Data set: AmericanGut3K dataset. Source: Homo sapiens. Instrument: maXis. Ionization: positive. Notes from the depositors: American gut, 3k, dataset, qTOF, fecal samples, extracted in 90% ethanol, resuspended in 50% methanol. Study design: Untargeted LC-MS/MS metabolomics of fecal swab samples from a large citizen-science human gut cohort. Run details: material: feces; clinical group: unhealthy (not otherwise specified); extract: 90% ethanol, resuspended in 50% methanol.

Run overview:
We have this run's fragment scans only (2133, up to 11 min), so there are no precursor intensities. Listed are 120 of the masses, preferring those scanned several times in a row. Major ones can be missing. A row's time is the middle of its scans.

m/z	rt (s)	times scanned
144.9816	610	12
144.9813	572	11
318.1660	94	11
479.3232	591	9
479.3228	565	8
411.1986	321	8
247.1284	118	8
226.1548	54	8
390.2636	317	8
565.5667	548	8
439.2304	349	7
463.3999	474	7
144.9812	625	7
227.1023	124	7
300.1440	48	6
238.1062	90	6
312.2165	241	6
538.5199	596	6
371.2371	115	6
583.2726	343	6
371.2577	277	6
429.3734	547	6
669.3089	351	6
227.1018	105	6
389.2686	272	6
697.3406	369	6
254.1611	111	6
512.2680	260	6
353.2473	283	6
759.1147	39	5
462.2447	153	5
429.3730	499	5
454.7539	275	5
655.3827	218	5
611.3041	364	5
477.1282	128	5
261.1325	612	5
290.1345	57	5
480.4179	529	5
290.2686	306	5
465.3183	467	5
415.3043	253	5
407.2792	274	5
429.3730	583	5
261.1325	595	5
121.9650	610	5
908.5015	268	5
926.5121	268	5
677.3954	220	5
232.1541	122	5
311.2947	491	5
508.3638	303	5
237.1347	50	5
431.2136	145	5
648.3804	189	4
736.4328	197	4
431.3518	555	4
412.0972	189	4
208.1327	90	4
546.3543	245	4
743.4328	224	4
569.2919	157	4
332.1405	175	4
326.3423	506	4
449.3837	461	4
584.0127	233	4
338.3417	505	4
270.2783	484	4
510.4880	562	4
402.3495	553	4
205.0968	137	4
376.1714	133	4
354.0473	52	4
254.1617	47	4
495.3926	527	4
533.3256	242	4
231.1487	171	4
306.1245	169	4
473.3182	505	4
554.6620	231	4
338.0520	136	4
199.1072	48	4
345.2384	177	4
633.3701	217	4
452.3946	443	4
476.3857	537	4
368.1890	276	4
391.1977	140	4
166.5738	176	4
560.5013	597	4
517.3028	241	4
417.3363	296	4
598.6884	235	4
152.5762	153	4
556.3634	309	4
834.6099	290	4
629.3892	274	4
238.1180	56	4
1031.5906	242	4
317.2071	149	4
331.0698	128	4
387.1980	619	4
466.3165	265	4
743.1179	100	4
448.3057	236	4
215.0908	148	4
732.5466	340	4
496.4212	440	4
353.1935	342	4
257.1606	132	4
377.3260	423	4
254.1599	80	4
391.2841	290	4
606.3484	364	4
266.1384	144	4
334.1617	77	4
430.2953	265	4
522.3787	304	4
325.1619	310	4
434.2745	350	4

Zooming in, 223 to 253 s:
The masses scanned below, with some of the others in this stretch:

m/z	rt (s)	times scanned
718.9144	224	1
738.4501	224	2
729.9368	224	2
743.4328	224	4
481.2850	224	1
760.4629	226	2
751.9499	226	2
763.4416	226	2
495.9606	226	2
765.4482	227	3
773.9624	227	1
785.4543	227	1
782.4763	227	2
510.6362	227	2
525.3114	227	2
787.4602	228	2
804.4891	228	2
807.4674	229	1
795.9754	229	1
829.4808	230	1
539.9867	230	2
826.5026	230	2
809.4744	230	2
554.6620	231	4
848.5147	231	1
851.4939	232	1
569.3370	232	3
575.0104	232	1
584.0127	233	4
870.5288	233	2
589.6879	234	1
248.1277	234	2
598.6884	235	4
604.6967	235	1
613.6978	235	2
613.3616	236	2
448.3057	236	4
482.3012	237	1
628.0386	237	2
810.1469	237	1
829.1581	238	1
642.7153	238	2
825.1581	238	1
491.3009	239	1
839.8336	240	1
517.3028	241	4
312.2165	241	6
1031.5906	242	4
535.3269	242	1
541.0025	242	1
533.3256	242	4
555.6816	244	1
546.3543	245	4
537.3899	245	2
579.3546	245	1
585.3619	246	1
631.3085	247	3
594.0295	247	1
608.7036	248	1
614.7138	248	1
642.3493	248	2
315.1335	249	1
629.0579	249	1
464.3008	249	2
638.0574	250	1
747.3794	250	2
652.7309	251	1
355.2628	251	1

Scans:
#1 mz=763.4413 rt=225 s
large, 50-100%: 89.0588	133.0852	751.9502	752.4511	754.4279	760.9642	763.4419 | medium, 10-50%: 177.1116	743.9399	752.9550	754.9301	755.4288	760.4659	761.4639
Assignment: Low-mass fragments fit 89.0588 C4H9O2+. Often a marker: 89.0588 (polyethylene glycol unit); isomers are possible. No confident formula. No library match.

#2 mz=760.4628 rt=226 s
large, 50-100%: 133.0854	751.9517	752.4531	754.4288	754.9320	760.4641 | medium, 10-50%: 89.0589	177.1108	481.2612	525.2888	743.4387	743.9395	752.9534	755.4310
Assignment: Low-mass fragments fit 89.0589 C4H9O2+. Often a marker: 89.0589 (polyethylene glycol unit); isomers are possible. No confident formula. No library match.

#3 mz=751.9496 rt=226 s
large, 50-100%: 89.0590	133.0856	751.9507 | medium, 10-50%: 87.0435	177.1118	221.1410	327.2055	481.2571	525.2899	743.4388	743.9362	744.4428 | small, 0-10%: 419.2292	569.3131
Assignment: Low-mass fragments fit 89.0590 C4H9O2+, 87.0435 C4H7O2+. Often a marker: 89.0590 (polyethylene glycol unit); isomers are possible. No confident formula. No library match.

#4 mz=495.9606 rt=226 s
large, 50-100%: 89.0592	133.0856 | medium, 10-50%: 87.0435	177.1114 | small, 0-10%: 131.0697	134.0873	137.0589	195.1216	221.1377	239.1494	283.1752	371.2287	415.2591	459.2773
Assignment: Low-mass fragments fit 89.0592 C4H9O2+, 87.0435 C4H7O2+. Often a marker: 89.0592 (polyethylene glycol unit); isomers are possible. No confident formula. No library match.

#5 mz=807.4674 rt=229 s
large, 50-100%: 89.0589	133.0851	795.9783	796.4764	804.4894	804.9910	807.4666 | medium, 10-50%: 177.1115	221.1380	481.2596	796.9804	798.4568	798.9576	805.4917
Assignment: Low-mass fragments fit 89.0589 C4H9O2+. Often a marker: 89.0589 (polyethylene glycol unit); isomers are possible. No confident formula. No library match.

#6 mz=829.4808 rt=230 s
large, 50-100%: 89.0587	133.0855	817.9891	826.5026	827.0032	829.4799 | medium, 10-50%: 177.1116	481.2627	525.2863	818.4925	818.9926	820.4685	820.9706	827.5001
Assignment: Low-mass fragments fit 89.0587 C4H9O2+. Often a marker: 89.0587 (polyethylene glycol unit); isomers are possible. No confident formula. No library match.

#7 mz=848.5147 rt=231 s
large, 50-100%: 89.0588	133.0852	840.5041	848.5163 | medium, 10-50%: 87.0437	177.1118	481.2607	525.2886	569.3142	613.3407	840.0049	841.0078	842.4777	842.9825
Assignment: Low-mass fragments fit 89.0588 C4H9O2+, 87.0437 C4H7O2+. Often a marker: 89.0588 (polyethylene glycol unit); isomers are possible. No confident formula. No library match.

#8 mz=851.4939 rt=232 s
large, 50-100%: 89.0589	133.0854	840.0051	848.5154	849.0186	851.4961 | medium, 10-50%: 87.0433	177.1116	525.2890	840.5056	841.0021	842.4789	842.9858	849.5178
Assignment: Low-mass fragments fit 89.0589 C4H9O2+, 87.0433 C4H7O2+. Often a marker: 89.0589 (polyethylene glycol unit); isomers are possible. No confident formula. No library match.

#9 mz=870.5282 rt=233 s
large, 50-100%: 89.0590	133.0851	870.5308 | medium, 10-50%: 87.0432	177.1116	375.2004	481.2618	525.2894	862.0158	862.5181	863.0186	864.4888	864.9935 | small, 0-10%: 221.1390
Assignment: Low-mass fragments fit 89.0590 C4H9O2+, 87.0432 C4H7O2+. Often a marker: 89.0590 (polyethylene glycol unit); isomers are possible. No confident formula. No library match.

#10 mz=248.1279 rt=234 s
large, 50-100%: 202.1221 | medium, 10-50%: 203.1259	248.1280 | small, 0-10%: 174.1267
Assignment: Likely formula C14H17NO3 ([M+H]+, ion C14H18NO3+). Estimated probability 0.95.
Fragment ions: 174.1267 = C12H16N+; 202.1221 = C13H16NO+; 248.1280 = C14H18NO3+ (precursor)

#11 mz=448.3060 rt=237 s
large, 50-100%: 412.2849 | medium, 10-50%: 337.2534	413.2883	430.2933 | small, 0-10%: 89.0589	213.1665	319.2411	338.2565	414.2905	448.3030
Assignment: Ion formula C26H42NO5+; adduct and structure open. Estimated probability 1.00.
Fragment ions: 319.2411 = C24H31+; 337.2534 = C24H33O+; 412.2849 = C26H38NO3+; 430.2933 = C26H40NO4+; 448.3030 = C26H42NO5+ (precursor)

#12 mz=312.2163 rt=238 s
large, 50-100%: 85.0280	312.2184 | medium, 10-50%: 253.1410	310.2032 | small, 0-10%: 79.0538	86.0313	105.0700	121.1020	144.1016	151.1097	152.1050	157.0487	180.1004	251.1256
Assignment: [M+H]+ of CAR 10:2, C17H29NO4 (rule-based lipid annotation).
Fragment ions: 79.0538 = C6H7+; 85.0280 = C4H5O2+; 105.0700 = C8H9+; 144.1016 = C7H14NO2+; 157.0487 = C7H9O4+; 180.1004 = C10H14NO2+; 312.2184 = C17H30NO4+ (precursor)

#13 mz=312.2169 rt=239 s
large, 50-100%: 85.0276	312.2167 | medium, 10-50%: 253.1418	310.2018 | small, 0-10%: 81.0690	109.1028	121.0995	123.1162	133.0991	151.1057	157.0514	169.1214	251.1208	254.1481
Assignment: Level 3: CAR 10:2 | C17H29NO4 | [M+H]+. The chain is known only by its carbons and double bonds.
Fragment ions: 81.0690 = C6H9+; 85.0276 = C4H5O2+; 123.1162 = C9H15+; 169.1214 = C10H17O2+; 253.1418 = C14H21O4+; 312.2167 = C17H30NO4+ (precursor)

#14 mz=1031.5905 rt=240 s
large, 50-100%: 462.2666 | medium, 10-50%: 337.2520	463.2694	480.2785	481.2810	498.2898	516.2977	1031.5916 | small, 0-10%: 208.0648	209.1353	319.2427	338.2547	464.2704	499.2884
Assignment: Ion formula C52H91N2O14S2+; adduct and structure open. Estimated probability 1.00.
Fragment ions: 209.1353 = C13H21S+; 1031.5916 = C52H91N2O14S2+ (precursor)

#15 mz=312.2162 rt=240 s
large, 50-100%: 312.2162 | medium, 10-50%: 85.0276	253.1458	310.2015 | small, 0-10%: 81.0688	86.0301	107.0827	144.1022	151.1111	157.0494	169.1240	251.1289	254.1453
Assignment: Ion formula C17H30NO4+; adduct and structure open. This scan alone may not settle the call. Estimated probability 0.95.
Fragment ions: 81.0688 = C6H9+; 85.0276 = C4H5O2+; 144.1022 = C7H14NO2+; 151.1111 = C10H15O+; 157.0494 = C7H9O4+; 312.2162 = C17H30NO4+ (precursor)

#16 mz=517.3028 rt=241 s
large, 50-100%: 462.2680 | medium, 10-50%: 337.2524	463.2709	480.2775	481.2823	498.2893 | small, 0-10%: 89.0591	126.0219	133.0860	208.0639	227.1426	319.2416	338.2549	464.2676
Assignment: Low-mass fragments fit 133.0860 C6H13O3+, 89.0591 C4H9O2+. Ranked ion formulas (unconfirmed): C32H41N2O4+, score 0.11. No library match.

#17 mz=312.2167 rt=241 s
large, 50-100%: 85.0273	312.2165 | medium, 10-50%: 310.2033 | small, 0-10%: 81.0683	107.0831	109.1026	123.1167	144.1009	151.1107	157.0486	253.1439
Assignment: [M+H]+ of CAR 10:2, C17H29NO4 (rule-based lipid annotation). The chain is known only by its carbons and double bonds.
Fragment ions: 85.0273 = C4H5O2+; 123.1167 = C9H15+; 144.1009 = C7H14NO2+; 151.1107 = C10H15O+; 157.0486 = C7H9O4+; 253.1439 = C14H21O4+; 312.2165 = C17H30NO4+ (precursor)

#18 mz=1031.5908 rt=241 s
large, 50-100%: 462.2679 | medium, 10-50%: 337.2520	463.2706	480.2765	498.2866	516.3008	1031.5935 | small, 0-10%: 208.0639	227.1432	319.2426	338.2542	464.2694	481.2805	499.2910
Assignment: Ion formula C52H91N2O14S2+; adduct and structure open. Estimated probability 1.00.
Fragment ions: 208.0639 = C7H14NO4S+; 227.1432 = C16H19O+; 319.2426 = C24H31+; 1031.5935 = C52H91N2O14S2+ (precursor)

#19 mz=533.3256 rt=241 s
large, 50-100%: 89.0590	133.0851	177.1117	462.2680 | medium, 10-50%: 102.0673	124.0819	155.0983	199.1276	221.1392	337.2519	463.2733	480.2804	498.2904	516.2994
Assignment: Tentatively Taurocholic acid, CC(CCC(=O)NCCS(=O)(=O)O)C1CCC2C3C(O)CC4CC(O)CCC4(C)C3CC(O)C12C or a related isomer (C26H45NO7S, [M+NH4]+). Estimated probability 0.59. Likely class: Steroids and steroid derivatives.
Candidates for C26H45NO7S [M+NH4]+, with the chance of each: Taurocholic acid, CC(CCC(=O)NCCS(=O)(=O)O)C1CCC2C3C(O)CC4CC(O)CCC4(C)C3CC(O)C12C (0.11); taurohyocholic acid, CC(CCC(=O)NCCS(=O)(=O)O)C1CCC2C3C(O)C(O)C4CC(O)CCC4(C)C3CCC12C (0.04); CC1CC(O)CC2CC(O)C3C(CC(O)C4(C)C(C(C)CCC(=O)NCCS(=O)(=O)O)CCC34)C12 (0.04); not listed (0.81)
Fragment ions: 462.2680 = C26H40NO4S+; 516.2994 = C26H46NO7S+

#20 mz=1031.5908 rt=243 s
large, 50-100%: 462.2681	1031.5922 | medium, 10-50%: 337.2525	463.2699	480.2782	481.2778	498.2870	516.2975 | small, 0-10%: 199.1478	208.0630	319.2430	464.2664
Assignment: Appears at about the same time as scan 19, and together they fit one molecule, C26H45NO7S, as [M+NH4]+ there and [2M+H]+ here. That would make the ion C52H91N2O14S2+.
Fragment ions: 199.1478 = C15H19+; 208.0630 = C7H14NO4S+; 1031.5922 = C52H91N2O14S2+ (precursor)

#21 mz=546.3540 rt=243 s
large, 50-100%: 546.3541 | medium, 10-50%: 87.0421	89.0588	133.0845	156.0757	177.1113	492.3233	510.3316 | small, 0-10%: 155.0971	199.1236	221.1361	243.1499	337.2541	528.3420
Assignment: Tentative composition C30H48N3O6+. Estimated probability 0.67.
Candidates for C30H47N3O6 [M+H]+, with the chance of each: CC(CCC(=O)O)C1CCC2C3C(O)CC4CC(NC(Cc5cnc[nH]5)C(=O)O)CCC4(C)C3CC(O)C12C (0.11); His-CA, CC(CCC(=O)NC(Cc1cnc[nH]1)C(=O)O)C1CCC2C3C(O)CC4CC(O)CCC4(C)C3CC(O)C12C (0.04); not listed (0.85)
Fragment ions: 156.0757 = C6H10N3O2+; 199.1236 = C13H15N2+; 243.1499 = C15H19N2O+; 492.3233 = C30H42N3O3+; 510.3316 = C30H44N3O4+; 528.3420 = C30H46N3O5+; 546.3541 = C30H48N3O6+ (precursor)

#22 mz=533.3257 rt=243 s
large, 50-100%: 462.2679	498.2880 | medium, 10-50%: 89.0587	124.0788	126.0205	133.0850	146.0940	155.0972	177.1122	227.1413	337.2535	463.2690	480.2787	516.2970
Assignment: Tentatively Taurocholic acid, CC(CCC(=O)NCCS(=O)(=O)O)C1CCC2C3C(O)CC4CC(O)CCC4(C)C3CC(O)C12C or a related isomer (C26H45NO7S, [M+NH4]+). Estimated probability 0.65. Likely class: Steroids and steroid derivatives.
Candidates for C26H45NO7S [M+NH4]+, with the chance of each: Taurocholic acid, CC(CCC(=O)NCCS(=O)(=O)O)C1CCC2C3C(O)CC4CC(O)CCC4(C)C3CC(O)C12C (0.17); CC(CCC(=O)NCCS(=O)(=O)O)C1CCC2C3C(O)CC4CC(O)CCC4(C)C3(O)CCC12C (0.09); CC(CCC(=O)NCCS(=O)(=O)O)C1CCC2C3CC(O)C4CC(O)CCC4(C)C3CC(O)C12C (0.05); not listed (0.69)
Fragment ions: 227.1413 = C16H19O+; 462.2679 = C26H40NO4S+; 480.2787 = C26H42NO5S+; 498.2880 = C26H44NO6S+; 516.2970 = C26H46NO7S+

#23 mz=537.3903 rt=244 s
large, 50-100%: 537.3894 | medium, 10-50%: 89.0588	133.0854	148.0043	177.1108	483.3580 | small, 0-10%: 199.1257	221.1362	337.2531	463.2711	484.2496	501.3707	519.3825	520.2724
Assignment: Tentative composition C30H53N2O6+.

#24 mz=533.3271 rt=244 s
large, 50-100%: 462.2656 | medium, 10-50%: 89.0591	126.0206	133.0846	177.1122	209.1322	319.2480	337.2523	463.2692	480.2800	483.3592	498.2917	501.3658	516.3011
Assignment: Likely Taurocholic acid, CC(CCC(=O)NCCS(=O)(=O)O)C1CCC2C3C(O)CC4CC(O)CCC4(C)C3CC(O)C12C or a close isomer (C26H45NO7S, [M+NH4]+). This scan alone may not settle the call. Estimated probability 0.75.
Candidates for C26H45NO7S [M+NH4]+, with the chance of each: Taurocholic acid, CC(CCC(=O)NCCS(=O)(=O)O)C1CCC2C3C(O)CC4CC(O)CCC4(C)C3CC(O)C12C (0.35); CC(CCC(=O)NCCS(=O)(=O)O)C1CCC2C3(O)CCC4CC(O)CCC4(C)C3CC(O)C12C (0.07); CC(CCC(=O)NCCS(=O)(=O)O)C1CCC2C3C(O)CC4CC(O)CCC4(C)C3(O)CCC12C (0.04); CC1CC(O)CC2CC(O)C3C(CC(O)C4(C)C(C(C)CCC(=O)NCCS(=O)(=O)O)CCC34)C12 (0.04); CC(CCC(=O)NCCS(=O)(=O)O)C1C(O)CC2C3C(O)CC4CC(O)CCC4(C)C3CCC21C (0.03); not listed (0.47)
Fragment ions: 319.2480 = C17H35O5+; 462.2656 = C26H40NO4S+

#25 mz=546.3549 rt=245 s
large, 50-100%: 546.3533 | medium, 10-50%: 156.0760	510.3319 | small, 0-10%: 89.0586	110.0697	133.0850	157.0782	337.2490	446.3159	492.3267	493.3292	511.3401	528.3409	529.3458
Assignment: [M+H]+ of C30H47N3O6. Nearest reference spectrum His-CA, CC(CCC(=O)NC(Cc1c[nH]cn1)C(=O)O)C1CCC2C3C(O)CC4CC(O)CCC4(C)C3CC(O)C12C; the fit is partial, so an isomer is as likely.
Fragment ions: 156.0760 = C6H10N3O2+; 337.2490 = C19H33N2O3+; 446.3159 = C29H40N3O+; 493.3292 = C30H43N3O3+•; 510.3319 = C30H44N3O4+; 511.3401 = C30H45N3O4+•; 528.3409 = C30H46N3O5+; 546.3533 = C30H48N3O6+ (precursor)

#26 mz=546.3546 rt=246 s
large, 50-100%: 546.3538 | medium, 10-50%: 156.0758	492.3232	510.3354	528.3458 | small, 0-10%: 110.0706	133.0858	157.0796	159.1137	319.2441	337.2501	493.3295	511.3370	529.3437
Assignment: [M+H]+ of His-CA (C30H47N3O6); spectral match. CC(CCC(=O)NC(Cc1c[nH]cn1)C(=O)O)C1CCC2C3C(O)CC4CC(O)CCC4(C)C3CC(O)C12C.
Fragment ions: 110.0706 = C5H8N3+ histidine immonium; 156.0758 = C6H10N3O2+; 492.3232 = C30H42N3O3+; 493.3295 = C30H43N3O3+•; 546.3538 = C30H48N3O6+ (precursor)

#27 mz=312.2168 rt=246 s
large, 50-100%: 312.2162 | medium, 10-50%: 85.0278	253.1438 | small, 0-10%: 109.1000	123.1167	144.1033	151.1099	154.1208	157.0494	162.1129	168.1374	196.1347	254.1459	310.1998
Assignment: Ion formula C17H30NO4+; adduct and structure open. Estimated probability 1.00.
Fragment ions: 85.0278 = C4H5O2+; 109.1000 = C8H13+; 123.1167 = C9H15+; 157.0494 = C7H9O4+; 162.1129 = C7H16NO3+; 168.1374 = C10H18NO+; 253.1438 = C14H21O4+; 312.2162 = C17H30NO4+ (precursor)

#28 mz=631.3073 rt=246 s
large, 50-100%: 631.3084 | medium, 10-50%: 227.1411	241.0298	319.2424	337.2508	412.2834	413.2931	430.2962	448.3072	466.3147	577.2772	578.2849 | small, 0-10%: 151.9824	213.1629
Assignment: No confident formula. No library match.

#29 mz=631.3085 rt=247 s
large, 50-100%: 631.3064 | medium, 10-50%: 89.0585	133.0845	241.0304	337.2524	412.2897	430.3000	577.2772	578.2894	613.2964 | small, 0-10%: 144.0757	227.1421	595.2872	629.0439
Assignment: Tentative composition C33H44N4NaO7+. Another ion of the same compound would help confirm this. Estimated probability 0.74.
Fragment ions: 144.0757 = C5H10N3O2+; 227.1421 = C16H19O+; 241.0304 = C8H10NaO7+; 337.2524 = C24H33O+; 613.2964 = C33H42N4NaO6+; 631.3064 = C33H44N4NaO7+ (precursor)

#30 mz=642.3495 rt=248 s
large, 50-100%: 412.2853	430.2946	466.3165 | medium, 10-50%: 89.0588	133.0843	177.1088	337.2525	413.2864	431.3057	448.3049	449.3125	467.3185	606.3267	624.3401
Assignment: Tentatively CC(CCC(=O)NCC(=O)O)C1CCC2C3C(O)CC4CC(OC5OC(C(=O)O)C(O)C(O)C5O)CCC4(C)C3CC(O)C12C or a related isomer (C32H51NO12, [M+H]+). Estimated probability 0.52.
Candidates for C32H51NO12 [M+H]+, with the chance of each: CC(CCC(=O)NCC(=O)O)C1CCC2C3C(O)CC4CC(OC5OC(C(=O)O)C(O)C(O)C5O)CCC4(C)C3CC(O)C12C (0.34); CC(CCC(=O)NCC(=O)O)C1CCC2C3CCC4CC(OC5OC(C(=O)O)C(O)C(O)C5O)CC(O)C4(C)C3CC(O)C12C (0.08); not listed (0.58)
Fragment ions: 89.0588 = C4H9O2+; 337.2525 = C24H33O+; 412.2853 = C26H38NO3+; 430.2946 = C26H40NO4+; 448.3049 = C26H42NO5+; 449.3125 = C26H43NO5+•; 466.3165 = C26H44NO6+; 606.3267 = C32H48NO10+

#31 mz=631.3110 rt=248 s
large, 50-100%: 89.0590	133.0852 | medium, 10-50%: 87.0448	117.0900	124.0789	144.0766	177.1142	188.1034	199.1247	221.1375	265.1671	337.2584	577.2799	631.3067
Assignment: Tentative composition C33H44N4NaO7+. Another ion of the same compound would help confirm this. Estimated probability 0.76.
Fragment ions: 87.0448 = C4H7O2+; 117.0900 = C6H13O2+; 144.0766 = C5H10N3O2+; 265.1671 = C16H22N2Na+; 631.3067 = C33H44N4NaO7+ (precursor)

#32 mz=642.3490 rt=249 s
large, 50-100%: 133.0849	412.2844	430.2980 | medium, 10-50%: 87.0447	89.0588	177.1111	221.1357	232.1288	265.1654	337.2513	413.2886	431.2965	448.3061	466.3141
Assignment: Likely formula C32H51NO12 ([M+H]+, ion C32H52NO12+). This scan alone may not settle the call. Estimated probability 0.74.
Candidates for C32H51NO12 [M+H]+, with the chance of each: CC(CCC(=O)NCC(=O)O)C1CCC2C3C(O)CC4CC(OC5OC(C(=O)O)C(O)C(O)C5O)CCC4(C)C3CC(O)C12C (0.28); CC(CCC(=O)NCC(=O)O)C1CCC2C3CCC4CC(OC5OC(C(=O)O)C(O)C(O)C5O)CC(O)C4(C)C3CC(O)C12C (0.05); not listed (0.67)
Fragment ions: 87.0447 = C4H7O2+; 89.0588 = C4H9O2+; 133.0849 = C6H13O3+; 177.1111 = C8H17O4+; 265.1654 = C12H25O6+; 337.2513 = C24H33O+; 412.2844 = C26H38NO3+; 448.3061 = C26H42NO5+; 466.3141 = C26H44NO6+

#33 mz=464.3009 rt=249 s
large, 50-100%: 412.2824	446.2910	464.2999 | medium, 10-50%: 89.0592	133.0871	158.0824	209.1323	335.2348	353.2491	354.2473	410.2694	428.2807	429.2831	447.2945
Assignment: Ion formula C26H42NO6+; adduct and structure open.

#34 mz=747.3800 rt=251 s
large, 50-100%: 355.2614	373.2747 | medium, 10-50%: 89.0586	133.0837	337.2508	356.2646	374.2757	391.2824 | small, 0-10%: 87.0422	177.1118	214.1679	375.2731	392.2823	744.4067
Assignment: Likely formula C36H58O16 ([M+H]+, ion C36H59O16+). Estimated probability 0.94.
Candidates for C36H58O16 [M+H]+, with the chance of each: CC(CCC(=O)O)C1CCC2C3C(O)CC4CC(OC5OC(C(=O)O)C(OC6OC(CO)C(O)C(O)C6O)C(O)C5O)CCC4(C)C3CC(O)C12C (in silico) (0.09); CC(CCC(=O)O)C1CCC2C3C(O)CC4CC(OC5OC(C(=O)O)C(O)C(OC6OC(CO)C(O)C(O)C6O)C5O)CCC4(C)C3CC(O)C12C (in silico) (0.07); not listed (0.84)
Fragment ions: 89.0586 = C4H9O2+; 177.1118 = C8H17O4+; 337.2508 = C24H33O+; 355.2614 = C24H35O2+; 373.2747 = C24H37O3+; 375.2731 = C20H39O6+; 391.2824 = C24H39O4+

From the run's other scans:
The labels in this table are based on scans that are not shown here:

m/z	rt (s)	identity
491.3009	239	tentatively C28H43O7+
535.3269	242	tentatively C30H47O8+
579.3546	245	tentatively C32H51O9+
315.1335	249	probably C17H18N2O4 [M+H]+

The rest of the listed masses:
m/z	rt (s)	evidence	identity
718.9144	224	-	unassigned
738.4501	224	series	probably an ethoxylated polymer, in a series 44.026 Da apart in neutral mass
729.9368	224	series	probably an ethoxylated polymer, in a series 44.026 Da apart in neutral mass
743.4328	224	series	probably an ethoxylated polymer, in a series 44.026 Da apart in neutral mass
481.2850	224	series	probably an ethoxylated polymer, in a series 44.026 Da apart in neutral mass
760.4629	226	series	probably an ethoxylated polymer, in a series 44.026 Da apart in neutral mass
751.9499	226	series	probably an ethoxylated polymer, in a series 44.026 Da apart in neutral mass
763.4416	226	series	probably an ethoxylated polymer, in a series 44.026 Da apart in neutral mass
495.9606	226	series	probably an ethoxylated polymer, in a series 44.026 Da apart in neutral mass
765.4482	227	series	probably an ethoxylated polymer, in a series 44.026 Da apart in neutral mass
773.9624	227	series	probably an ethoxylated polymer, in a series 44.026 Da apart in neutral mass
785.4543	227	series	probably an ethoxylated polymer, in a series 44.026 Da apart in neutral mass
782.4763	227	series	probably an ethoxylated polymer, in a series 44.026 Da apart in neutral mass
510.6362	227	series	probably an ethoxylated polymer, in a series 44.026 Da apart in neutral mass
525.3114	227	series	probably an ethoxylated polymer, in a series 44.026 Da apart in neutral mass
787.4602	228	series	probably an ethoxylated polymer, in a series 44.026 Da apart in neutral mass
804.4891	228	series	probably an ethoxylated polymer, in a series 44.026 Da apart in neutral mass
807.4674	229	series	probably an ethoxylated polymer, in a series 44.026 Da apart in neutral mass
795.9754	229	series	probably an ethoxylated polymer, in a series 44.026 Da apart in neutral mass
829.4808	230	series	probably an ethoxylated polymer, in a series 44.026 Da apart in neutral mass
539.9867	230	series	probably an ethoxylated polymer, in a series 44.026 Da apart in neutral mass
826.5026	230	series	probably an ethoxylated polymer, in a series 44.026 Da apart in neutral mass
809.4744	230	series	probably an ethoxylated polymer, in a series 44.026 Da apart in neutral mass
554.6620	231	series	probably an ethoxylated polymer, in a series 44.026 Da apart in neutral mass
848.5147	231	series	probably an ethoxylated polymer, in a series 44.026 Da apart in neutral mass
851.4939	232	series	probably an ethoxylated polymer, in a series 44.026 Da apart in neutral mass
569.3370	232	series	probably an ethoxylated polymer, in a series 44.026 Da apart in neutral mass
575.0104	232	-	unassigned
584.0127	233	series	probably an ethoxylated polymer, in a series 44.026 Da apart in neutral mass
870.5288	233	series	probably an ethoxylated polymer, in a series 44.026 Da apart in neutral mass
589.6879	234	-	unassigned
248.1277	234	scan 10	probably C14H17NO3 [M+H]+
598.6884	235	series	probably an ethoxylated polymer, in a series 44.026 Da apart in neutral mass
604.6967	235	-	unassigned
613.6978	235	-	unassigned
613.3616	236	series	probably an ethoxylated polymer, in a series 44.026 Da apart in neutral mass
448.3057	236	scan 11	C26H42NO5+
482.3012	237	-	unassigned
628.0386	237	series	probably an ethoxylated polymer, in a series 44.026 Da apart in neutral mass
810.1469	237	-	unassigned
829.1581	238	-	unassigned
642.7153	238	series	probably an ethoxylated polymer, in a series 44.026 Da apart in neutral mass
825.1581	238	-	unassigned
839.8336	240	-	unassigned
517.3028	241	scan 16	unassigned
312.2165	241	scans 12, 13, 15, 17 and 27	CAR 10:2, C17H29NO4 [M+H]+
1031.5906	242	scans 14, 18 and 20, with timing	probably [2M+H]+ of the molecule that gives 533.3256 (likely Taurocholic acid or an isomer)
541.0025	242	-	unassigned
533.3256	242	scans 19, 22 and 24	likely Taurocholic acid or an isomer, C26H45NO7S [M+NH4]+
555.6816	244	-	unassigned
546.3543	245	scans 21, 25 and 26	putatively His-CA, C30H47N3O6 [M+H]+
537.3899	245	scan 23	tentatively C30H53N2O6+
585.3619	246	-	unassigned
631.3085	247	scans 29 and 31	tentatively C33H44N4NaO7+
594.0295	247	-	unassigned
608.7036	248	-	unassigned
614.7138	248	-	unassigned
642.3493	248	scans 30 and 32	tentatively CC(CCC(=O)NCC(=O)O)C1CCC2C3C(O)CC4CC(OC5OC(C(=O)O)C(O)C(O)C5O)CCC4(C)C3CC(O)C12C or an isomer, C32H51NO12 [M+H]+
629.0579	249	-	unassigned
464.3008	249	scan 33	probably C26H42NO6+
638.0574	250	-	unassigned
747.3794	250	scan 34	probably C36H58O16 [M+H]+
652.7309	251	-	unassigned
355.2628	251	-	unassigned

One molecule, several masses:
- At 242 s, 2 masses probably come from one molecule, likely Taurocholic acid or an isomer (C26H45NO7S): 533.3256 [M+NH4]+ and 1031.5906 [2M+H]+.